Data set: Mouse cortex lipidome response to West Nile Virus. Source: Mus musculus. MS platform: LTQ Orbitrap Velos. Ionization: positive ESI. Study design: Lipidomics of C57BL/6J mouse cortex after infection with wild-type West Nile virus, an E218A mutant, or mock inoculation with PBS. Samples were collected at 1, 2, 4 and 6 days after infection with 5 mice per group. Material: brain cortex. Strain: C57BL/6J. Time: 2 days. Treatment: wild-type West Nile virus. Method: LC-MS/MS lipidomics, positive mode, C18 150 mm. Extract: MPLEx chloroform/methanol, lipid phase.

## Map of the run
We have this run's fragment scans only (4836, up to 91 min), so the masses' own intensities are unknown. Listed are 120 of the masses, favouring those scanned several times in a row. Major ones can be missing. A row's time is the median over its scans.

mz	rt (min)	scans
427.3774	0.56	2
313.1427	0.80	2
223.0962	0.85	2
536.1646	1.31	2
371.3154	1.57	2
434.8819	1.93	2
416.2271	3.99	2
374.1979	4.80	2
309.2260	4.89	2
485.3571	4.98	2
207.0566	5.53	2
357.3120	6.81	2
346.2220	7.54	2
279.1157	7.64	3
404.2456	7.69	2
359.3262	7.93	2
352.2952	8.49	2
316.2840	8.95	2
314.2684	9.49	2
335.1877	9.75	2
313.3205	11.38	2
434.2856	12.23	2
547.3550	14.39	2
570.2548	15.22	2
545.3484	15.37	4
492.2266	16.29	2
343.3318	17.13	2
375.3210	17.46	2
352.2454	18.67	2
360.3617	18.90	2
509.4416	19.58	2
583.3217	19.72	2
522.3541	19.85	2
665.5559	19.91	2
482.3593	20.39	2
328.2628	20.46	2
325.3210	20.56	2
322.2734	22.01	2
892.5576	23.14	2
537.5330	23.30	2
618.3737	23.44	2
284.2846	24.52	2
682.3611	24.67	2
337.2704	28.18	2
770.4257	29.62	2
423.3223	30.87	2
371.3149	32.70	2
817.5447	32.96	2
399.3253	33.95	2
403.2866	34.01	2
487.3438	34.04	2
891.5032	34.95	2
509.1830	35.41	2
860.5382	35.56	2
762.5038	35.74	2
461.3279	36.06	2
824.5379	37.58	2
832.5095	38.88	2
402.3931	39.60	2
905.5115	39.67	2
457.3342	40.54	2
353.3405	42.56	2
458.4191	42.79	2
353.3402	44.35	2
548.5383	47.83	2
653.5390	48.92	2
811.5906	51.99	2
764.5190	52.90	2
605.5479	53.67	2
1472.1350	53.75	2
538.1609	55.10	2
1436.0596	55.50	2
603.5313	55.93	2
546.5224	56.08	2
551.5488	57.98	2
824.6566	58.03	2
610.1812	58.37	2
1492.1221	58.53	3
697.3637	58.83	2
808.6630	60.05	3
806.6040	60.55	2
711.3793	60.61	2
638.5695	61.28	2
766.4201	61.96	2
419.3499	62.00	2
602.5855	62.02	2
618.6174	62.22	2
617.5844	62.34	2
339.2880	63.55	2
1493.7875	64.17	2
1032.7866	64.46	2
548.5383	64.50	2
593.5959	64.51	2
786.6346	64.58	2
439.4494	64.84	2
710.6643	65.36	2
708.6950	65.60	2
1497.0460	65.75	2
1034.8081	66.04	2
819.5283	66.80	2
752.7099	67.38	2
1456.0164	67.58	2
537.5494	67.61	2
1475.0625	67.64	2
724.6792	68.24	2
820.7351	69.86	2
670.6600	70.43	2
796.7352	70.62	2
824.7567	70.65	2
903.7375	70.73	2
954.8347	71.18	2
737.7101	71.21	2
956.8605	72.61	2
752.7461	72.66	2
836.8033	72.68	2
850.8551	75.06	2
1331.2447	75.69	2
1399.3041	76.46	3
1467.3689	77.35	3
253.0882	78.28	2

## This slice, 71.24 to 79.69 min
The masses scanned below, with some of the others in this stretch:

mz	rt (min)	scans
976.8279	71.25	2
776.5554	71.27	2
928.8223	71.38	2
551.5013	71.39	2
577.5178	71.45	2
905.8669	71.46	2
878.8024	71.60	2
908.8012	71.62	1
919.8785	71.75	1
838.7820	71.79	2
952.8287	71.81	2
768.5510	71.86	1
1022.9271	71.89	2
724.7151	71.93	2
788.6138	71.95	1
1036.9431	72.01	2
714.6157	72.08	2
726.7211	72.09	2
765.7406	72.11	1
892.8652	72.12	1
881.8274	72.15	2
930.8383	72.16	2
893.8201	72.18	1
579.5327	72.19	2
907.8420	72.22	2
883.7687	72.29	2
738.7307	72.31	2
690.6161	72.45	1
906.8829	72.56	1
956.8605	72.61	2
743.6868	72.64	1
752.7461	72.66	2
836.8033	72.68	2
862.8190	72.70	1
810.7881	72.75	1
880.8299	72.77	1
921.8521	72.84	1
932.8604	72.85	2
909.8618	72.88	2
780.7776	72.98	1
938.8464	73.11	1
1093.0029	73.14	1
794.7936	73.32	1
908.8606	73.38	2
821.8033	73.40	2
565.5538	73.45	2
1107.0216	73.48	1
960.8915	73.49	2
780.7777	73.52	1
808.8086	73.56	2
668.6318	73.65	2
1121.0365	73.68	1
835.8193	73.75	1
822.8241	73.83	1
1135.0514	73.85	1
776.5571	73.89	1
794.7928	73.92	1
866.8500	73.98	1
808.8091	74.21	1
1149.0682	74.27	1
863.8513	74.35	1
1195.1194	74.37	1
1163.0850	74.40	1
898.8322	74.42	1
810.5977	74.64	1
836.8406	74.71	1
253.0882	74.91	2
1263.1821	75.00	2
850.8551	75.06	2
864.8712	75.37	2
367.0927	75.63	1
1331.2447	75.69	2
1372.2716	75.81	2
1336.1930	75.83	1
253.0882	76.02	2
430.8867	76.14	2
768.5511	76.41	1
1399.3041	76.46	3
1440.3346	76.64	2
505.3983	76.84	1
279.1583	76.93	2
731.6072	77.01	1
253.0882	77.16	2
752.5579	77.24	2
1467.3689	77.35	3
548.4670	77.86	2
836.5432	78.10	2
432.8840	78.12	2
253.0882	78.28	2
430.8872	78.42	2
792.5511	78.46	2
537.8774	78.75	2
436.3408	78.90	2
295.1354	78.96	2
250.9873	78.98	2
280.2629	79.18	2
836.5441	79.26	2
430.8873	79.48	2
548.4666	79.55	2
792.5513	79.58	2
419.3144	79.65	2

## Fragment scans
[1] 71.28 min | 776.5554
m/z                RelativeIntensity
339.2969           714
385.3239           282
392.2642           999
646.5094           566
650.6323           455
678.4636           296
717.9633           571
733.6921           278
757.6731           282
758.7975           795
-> Composition C45H79NO7P+; not identified further. This scan alone may not settle the call.

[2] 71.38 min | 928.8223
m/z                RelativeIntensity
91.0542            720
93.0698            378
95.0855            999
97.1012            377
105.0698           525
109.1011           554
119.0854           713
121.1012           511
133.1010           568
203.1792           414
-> Ion formula probably C59H108NO6+.

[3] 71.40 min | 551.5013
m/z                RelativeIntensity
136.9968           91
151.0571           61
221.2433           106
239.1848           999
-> Ion formula probably C35H67O4+.

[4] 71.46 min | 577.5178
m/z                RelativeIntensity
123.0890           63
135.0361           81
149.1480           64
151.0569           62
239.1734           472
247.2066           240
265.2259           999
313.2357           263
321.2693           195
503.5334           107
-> Composition C37H69O4+; not identified further. This scan alone may not settle the call.

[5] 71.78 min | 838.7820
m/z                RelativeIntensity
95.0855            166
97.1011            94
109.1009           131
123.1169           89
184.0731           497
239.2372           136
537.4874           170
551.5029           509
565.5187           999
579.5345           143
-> Level 3: TG 49:0 | C52H100O6 | [M+NH4]+.
Peak assignments: 95.0855: C7H11+; 97.1011: C7H13+; 109.1009: C8H13+; 123.1169: C9H15+; 239.2372: C16H31O+; 537.4874: C34H65O4+; 551.5029: C35H67O4+; 565.5187: C36H69O4+; 579.5345: C37H71O4+

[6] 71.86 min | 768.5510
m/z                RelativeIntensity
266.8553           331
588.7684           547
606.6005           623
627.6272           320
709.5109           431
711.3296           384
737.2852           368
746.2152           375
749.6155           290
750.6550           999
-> Ion formula probably C43H79NO8P+.

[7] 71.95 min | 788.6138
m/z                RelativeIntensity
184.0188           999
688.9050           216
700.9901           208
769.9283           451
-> Ion formula probably C44H87NO8P+.

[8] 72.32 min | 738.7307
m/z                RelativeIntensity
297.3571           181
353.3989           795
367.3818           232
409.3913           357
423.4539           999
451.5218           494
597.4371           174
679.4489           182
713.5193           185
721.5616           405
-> Ion formula probably C47H96NO4+.

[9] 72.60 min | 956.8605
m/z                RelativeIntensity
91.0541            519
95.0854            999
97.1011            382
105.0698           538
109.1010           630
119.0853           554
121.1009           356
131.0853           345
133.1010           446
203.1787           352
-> Lipid: TG 58:4 (C61H110O6, [M+NH4]+). Only the total of carbons and double bonds is known.
Peak assignments: 91.0541: C7H7+; 95.0854: C7H11+; 97.1011: C7H13+; 105.0698: C8H9+; 109.1010: C8H13+; 119.0853: C9H11+; 121.1009: C9H13+; 131.0853: C10H11+; 133.1010: C10H13+; 203.1787: C15H23+

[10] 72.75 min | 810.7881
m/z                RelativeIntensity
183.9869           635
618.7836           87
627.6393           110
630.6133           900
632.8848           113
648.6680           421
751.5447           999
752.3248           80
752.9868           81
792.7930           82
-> Ion formula probably C51H104NO5+.

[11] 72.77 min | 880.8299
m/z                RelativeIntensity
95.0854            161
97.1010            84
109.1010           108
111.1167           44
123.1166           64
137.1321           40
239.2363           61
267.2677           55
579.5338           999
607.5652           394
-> triacylglycerol; TG 52:0; C55H106O6; [M+NH4]+.
Peak assignments: 95.0854: C7H11+; 97.1010: C7H13+; 109.1010: C8H13+; 111.1167: C8H15+; 123.1166: C9H15+; 137.1321: C10H17+; 239.2363: C16H31O+; 267.2677: C18H35O+; 579.5338: C37H71O4+; 607.5652: C39H75O4+

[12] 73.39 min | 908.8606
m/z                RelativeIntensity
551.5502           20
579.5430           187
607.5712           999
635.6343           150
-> Composition C57H114NO6+; not identified further.

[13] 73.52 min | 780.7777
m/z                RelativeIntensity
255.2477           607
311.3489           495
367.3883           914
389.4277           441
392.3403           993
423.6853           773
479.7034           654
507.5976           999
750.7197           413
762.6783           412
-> Ion formula probably C50H102NO4+. This scan alone may not settle the call.

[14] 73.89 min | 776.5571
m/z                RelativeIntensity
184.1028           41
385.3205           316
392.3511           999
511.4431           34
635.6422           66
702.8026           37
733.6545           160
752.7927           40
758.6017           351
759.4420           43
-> Tentatively the lipid PE 40:5 (C45H80NO8P, [M+H-H2O]+).
Peak assignments: 392.3511: C25H46NO2+

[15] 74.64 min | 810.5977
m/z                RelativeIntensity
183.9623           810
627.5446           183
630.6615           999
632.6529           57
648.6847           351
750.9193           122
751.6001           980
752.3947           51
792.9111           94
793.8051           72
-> Ion formula probably C46H85NO8P+.

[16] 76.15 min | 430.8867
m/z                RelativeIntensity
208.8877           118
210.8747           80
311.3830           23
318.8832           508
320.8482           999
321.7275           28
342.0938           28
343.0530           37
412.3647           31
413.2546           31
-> Likely inorganic or metal-containing ion. This scan alone may not settle the call.

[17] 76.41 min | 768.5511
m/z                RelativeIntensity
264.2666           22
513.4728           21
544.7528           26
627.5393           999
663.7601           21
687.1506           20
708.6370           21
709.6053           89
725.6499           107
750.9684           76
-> Ion formula probably C43H79NO8P+. This scan alone may not settle the call.

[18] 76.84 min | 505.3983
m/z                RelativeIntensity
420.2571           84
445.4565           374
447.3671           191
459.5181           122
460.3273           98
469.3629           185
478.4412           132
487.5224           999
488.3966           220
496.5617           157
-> Ion formula probably C30H53N2O4+. This scan alone may not settle the call. Much of the strong signal is not assigned to this ion.

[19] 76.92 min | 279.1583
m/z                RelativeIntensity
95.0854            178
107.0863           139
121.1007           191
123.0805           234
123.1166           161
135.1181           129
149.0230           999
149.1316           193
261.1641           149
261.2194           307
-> Ion C16H23O4+, likely [M+H]+ of C16H22O4; structure open. Likely class: Benzene and substituted derivatives.
Possible structures for C16H22O4 [M+H]+ (probability): Dibutyl phthalate, CCCCOC(=O)c1ccccc1C(=O)OCCCC, p=9%; Diisobutyl phthalate, CC(C)COC(=O)c1ccccc1C(=O)OCC(C)C, p=3%; not listed, p=88%
Peak assignments: 95.0854: C7H11+; 107.0863: C8H11+; 121.1007: C9H13+; 123.0805: C8H11O+; 123.1166: C9H15+; 149.0230: C8H5O3+; 149.1316: C11H17+

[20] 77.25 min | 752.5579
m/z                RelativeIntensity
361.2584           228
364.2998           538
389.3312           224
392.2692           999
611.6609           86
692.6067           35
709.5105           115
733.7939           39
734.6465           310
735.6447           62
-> Ion formula probably C43H79NO7P+. Likely class: Glycerophospholipids.
Peak assignments: 364.2998: C26H38N+

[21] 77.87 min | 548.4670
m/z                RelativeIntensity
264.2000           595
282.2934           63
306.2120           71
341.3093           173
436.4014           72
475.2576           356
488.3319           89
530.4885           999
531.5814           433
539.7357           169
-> Composition C34H62NO4+; not identified further. This scan alone may not settle the call. Much of the strong signal is not assigned to this ion.

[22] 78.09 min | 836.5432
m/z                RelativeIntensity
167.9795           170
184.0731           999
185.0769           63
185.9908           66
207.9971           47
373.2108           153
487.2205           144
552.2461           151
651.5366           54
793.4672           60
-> Ion formula probably C46H79NO10P+.
Peak assignments: 184.0731: C5H15NO4P+; 373.2108: C18H31NO7+•; 552.2461: C28H41O9P+•; 651.5366: C43H71O4+

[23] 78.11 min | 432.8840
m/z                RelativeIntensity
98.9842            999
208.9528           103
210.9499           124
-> Likely inorganic or metal-containing ion.

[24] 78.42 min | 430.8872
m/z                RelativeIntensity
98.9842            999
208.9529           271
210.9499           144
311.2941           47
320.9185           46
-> Likely inorganic or metal-containing ion.

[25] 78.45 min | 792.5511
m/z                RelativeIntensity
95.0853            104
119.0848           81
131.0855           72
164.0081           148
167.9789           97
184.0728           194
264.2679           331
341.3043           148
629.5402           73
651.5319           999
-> Composition C45H79NO8P+; not identified further.

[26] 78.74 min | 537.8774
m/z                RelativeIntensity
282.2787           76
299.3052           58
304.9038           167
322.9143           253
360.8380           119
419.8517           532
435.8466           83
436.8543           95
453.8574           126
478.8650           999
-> Likely inorganic or metal-containing ion.

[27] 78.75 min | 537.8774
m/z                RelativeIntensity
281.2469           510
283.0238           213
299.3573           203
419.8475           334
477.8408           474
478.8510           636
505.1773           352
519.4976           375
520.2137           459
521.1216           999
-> Likely inorganic or metal-containing ion. This scan alone may not settle the call.

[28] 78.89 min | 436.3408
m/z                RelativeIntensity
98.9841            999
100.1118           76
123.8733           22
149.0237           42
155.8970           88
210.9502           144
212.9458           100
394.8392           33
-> Ion formula probably C26H46NO4+. This scan alone may not settle the call. Much of the strong signal is not assigned to this ion.

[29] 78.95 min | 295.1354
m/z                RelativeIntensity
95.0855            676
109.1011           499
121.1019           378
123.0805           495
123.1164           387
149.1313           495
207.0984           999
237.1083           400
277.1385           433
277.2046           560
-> Low-mass fragments fit 123.1164 C9H15+, 123.0805 C8H11O+, 121.1019 C9H13+, 109.1011 C8H13+, 95.0855 C7H11+. Formula: undetermined. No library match.

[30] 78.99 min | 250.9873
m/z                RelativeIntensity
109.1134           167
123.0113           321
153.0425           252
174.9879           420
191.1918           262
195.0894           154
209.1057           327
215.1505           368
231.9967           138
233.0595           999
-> Likely inorganic or metal-containing ion. This scan alone may not settle the call.

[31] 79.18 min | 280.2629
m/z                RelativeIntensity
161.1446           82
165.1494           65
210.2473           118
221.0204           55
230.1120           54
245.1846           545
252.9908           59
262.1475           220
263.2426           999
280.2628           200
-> Composition C18H34NO+; not identified further. This scan alone may not settle the call. Much of the strong signal is not assigned to this ion.

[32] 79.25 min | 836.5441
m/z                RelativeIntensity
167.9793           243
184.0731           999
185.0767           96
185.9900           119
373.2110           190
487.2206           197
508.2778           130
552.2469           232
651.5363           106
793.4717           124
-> Ion formula probably C46H79NO10P+.
Peak assignments: 184.0731: C5H15NO4P+; 552.2469: C28H41O9P+•; 651.5363: C43H71O4+

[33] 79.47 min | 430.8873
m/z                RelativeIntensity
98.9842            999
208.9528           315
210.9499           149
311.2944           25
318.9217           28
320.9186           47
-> Likely inorganic or metal-containing ion.

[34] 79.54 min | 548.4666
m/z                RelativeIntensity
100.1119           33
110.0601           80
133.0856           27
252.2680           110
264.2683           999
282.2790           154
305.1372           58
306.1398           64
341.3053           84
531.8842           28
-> Candidate ion formulas, none certain: C34H62NO4+ 0.85. Under C34H62NO4+: fragments: 341.3053 C21H41O3+, 282.2790 C18H36NO+, 264.2683 C18H34N+, 252.2680 C17H34N+. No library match.

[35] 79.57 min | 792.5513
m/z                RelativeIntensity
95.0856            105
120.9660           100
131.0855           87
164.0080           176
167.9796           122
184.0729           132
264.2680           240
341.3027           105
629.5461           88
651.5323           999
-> Composition C45H79NO8P+; not identified further.

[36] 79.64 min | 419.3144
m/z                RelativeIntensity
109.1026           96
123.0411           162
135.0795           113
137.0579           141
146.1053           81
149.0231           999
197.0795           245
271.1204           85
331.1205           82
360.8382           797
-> Ion C26H43O4+, likely [M+H]+ of C26H42O4; structure open.

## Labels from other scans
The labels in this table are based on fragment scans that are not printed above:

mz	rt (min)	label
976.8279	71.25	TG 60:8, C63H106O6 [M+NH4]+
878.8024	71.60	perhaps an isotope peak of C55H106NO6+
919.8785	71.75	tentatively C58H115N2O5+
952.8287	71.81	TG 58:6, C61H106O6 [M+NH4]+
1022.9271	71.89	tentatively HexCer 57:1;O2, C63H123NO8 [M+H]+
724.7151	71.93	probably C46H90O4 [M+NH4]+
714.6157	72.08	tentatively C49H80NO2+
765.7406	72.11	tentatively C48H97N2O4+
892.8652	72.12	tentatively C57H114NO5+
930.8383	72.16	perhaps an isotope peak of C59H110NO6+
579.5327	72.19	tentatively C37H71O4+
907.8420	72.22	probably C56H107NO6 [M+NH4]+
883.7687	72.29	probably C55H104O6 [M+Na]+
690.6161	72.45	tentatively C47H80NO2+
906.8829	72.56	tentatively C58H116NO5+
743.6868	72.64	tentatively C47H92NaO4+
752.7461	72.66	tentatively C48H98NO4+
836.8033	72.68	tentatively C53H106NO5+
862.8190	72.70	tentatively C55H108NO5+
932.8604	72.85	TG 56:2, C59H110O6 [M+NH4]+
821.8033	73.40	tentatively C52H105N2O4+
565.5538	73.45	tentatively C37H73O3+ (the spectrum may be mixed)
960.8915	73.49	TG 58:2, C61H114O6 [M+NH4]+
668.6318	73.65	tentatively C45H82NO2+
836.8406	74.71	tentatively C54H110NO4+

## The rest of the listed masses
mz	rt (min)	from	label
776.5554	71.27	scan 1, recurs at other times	probably C45H79NO7P+ (perhaps background, or a peak's tail)
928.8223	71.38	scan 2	perhaps an isotope peak of C59H108NO6+
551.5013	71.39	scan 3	tentatively C35H67O4+
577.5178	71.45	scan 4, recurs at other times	probably C37H69O4+ (perhaps background, or a peak's tail)
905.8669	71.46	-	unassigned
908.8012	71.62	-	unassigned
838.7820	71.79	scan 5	TG 49:0, C52H100O6 [M+NH4]+
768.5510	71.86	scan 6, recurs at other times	tentatively C43H79NO8P+ (perhaps background, or a peak's tail)
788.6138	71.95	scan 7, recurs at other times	tentatively C44H87NO8P+ (perhaps background, or a peak's tail)
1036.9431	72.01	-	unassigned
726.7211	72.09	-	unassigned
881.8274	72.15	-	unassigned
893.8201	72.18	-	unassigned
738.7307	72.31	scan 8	tentatively C47H96NO4+
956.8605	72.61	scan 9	TG 58:4, C61H110O6 [M+NH4]+
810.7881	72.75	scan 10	tentatively C51H104NO5+
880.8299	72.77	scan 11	TG 52:0, C55H106O6 [M+NH4]+
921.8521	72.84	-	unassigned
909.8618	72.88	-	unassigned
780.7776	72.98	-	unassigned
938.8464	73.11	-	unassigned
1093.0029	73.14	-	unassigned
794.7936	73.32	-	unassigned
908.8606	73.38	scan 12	probably C57H114NO6+
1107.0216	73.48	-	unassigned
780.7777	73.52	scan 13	tentatively C50H102NO4+
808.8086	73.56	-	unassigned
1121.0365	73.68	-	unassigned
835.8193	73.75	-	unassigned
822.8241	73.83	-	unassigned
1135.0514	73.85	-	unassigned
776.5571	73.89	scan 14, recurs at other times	tentatively PE 40:5, C45H80NO8P [M+H-H2O]+ (perhaps background, or a peak's tail)
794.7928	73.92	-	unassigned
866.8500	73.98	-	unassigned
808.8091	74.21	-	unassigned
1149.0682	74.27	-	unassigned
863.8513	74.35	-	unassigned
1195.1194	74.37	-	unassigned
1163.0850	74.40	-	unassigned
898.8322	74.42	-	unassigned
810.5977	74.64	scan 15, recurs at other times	tentatively C46H85NO8P+ (perhaps background, or a peak's tail)
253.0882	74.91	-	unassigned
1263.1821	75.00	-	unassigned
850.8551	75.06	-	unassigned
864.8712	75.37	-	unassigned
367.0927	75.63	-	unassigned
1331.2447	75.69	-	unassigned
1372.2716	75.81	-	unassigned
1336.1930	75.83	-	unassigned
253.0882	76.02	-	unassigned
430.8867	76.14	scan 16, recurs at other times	probably an inorganic or metal-containing ion (perhaps background, or a peak's tail)
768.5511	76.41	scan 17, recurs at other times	tentatively C43H79NO8P+ (perhaps background, or a peak's tail)
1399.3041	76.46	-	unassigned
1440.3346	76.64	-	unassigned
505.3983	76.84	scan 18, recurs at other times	tentatively C30H53N2O4+ (the spectrum may be mixed) (perhaps background, or a peak's tail)
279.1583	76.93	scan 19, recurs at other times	probably C16H22O4 [M+H]+ (perhaps background, or a peak's tail)
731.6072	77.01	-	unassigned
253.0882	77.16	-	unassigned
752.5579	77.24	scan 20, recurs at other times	tentatively C43H79NO7P+ (perhaps background, or a peak's tail)
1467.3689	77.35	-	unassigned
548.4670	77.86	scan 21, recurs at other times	probably C34H62NO4+ (the spectrum may be mixed) (perhaps background, or a peak's tail)
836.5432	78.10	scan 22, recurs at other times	tentatively C46H79NO10P+ (perhaps background, or a peak's tail)
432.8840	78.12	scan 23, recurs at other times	probably an inorganic or metal-containing ion (perhaps background, or a peak's tail)
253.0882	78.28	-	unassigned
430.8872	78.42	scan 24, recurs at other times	probably an inorganic or metal-containing ion (perhaps background, or a peak's tail)
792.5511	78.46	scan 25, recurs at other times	probably C45H79NO8P+ (perhaps background, or a peak's tail)
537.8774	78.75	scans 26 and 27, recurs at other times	probably an inorganic or metal-containing ion (perhaps background, or a peak's tail)
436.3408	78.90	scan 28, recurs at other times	tentatively C26H46NO4+ (the spectrum may be mixed) (perhaps background, or a peak's tail)
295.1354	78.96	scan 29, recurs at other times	unassigned (perhaps background, or a peak's tail)
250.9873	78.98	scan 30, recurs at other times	probably an inorganic or metal-containing ion (perhaps background, or a peak's tail)
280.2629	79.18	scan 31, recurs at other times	probably C18H34NO+ (the spectrum may be mixed) (perhaps background, or a peak's tail)
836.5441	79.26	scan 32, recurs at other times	tentatively C46H79NO10P+ (perhaps background, or a peak's tail)
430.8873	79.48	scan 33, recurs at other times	probably an inorganic or metal-containing ion (perhaps background, or a peak's tail)
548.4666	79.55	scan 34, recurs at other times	unassigned (perhaps background, or a peak's tail)
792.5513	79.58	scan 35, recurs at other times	probably C45H79NO8P+ (perhaps background, or a peak's tail)
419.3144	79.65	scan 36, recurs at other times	probably C26H42O4 [M+H]+ (perhaps background, or a peak's tail)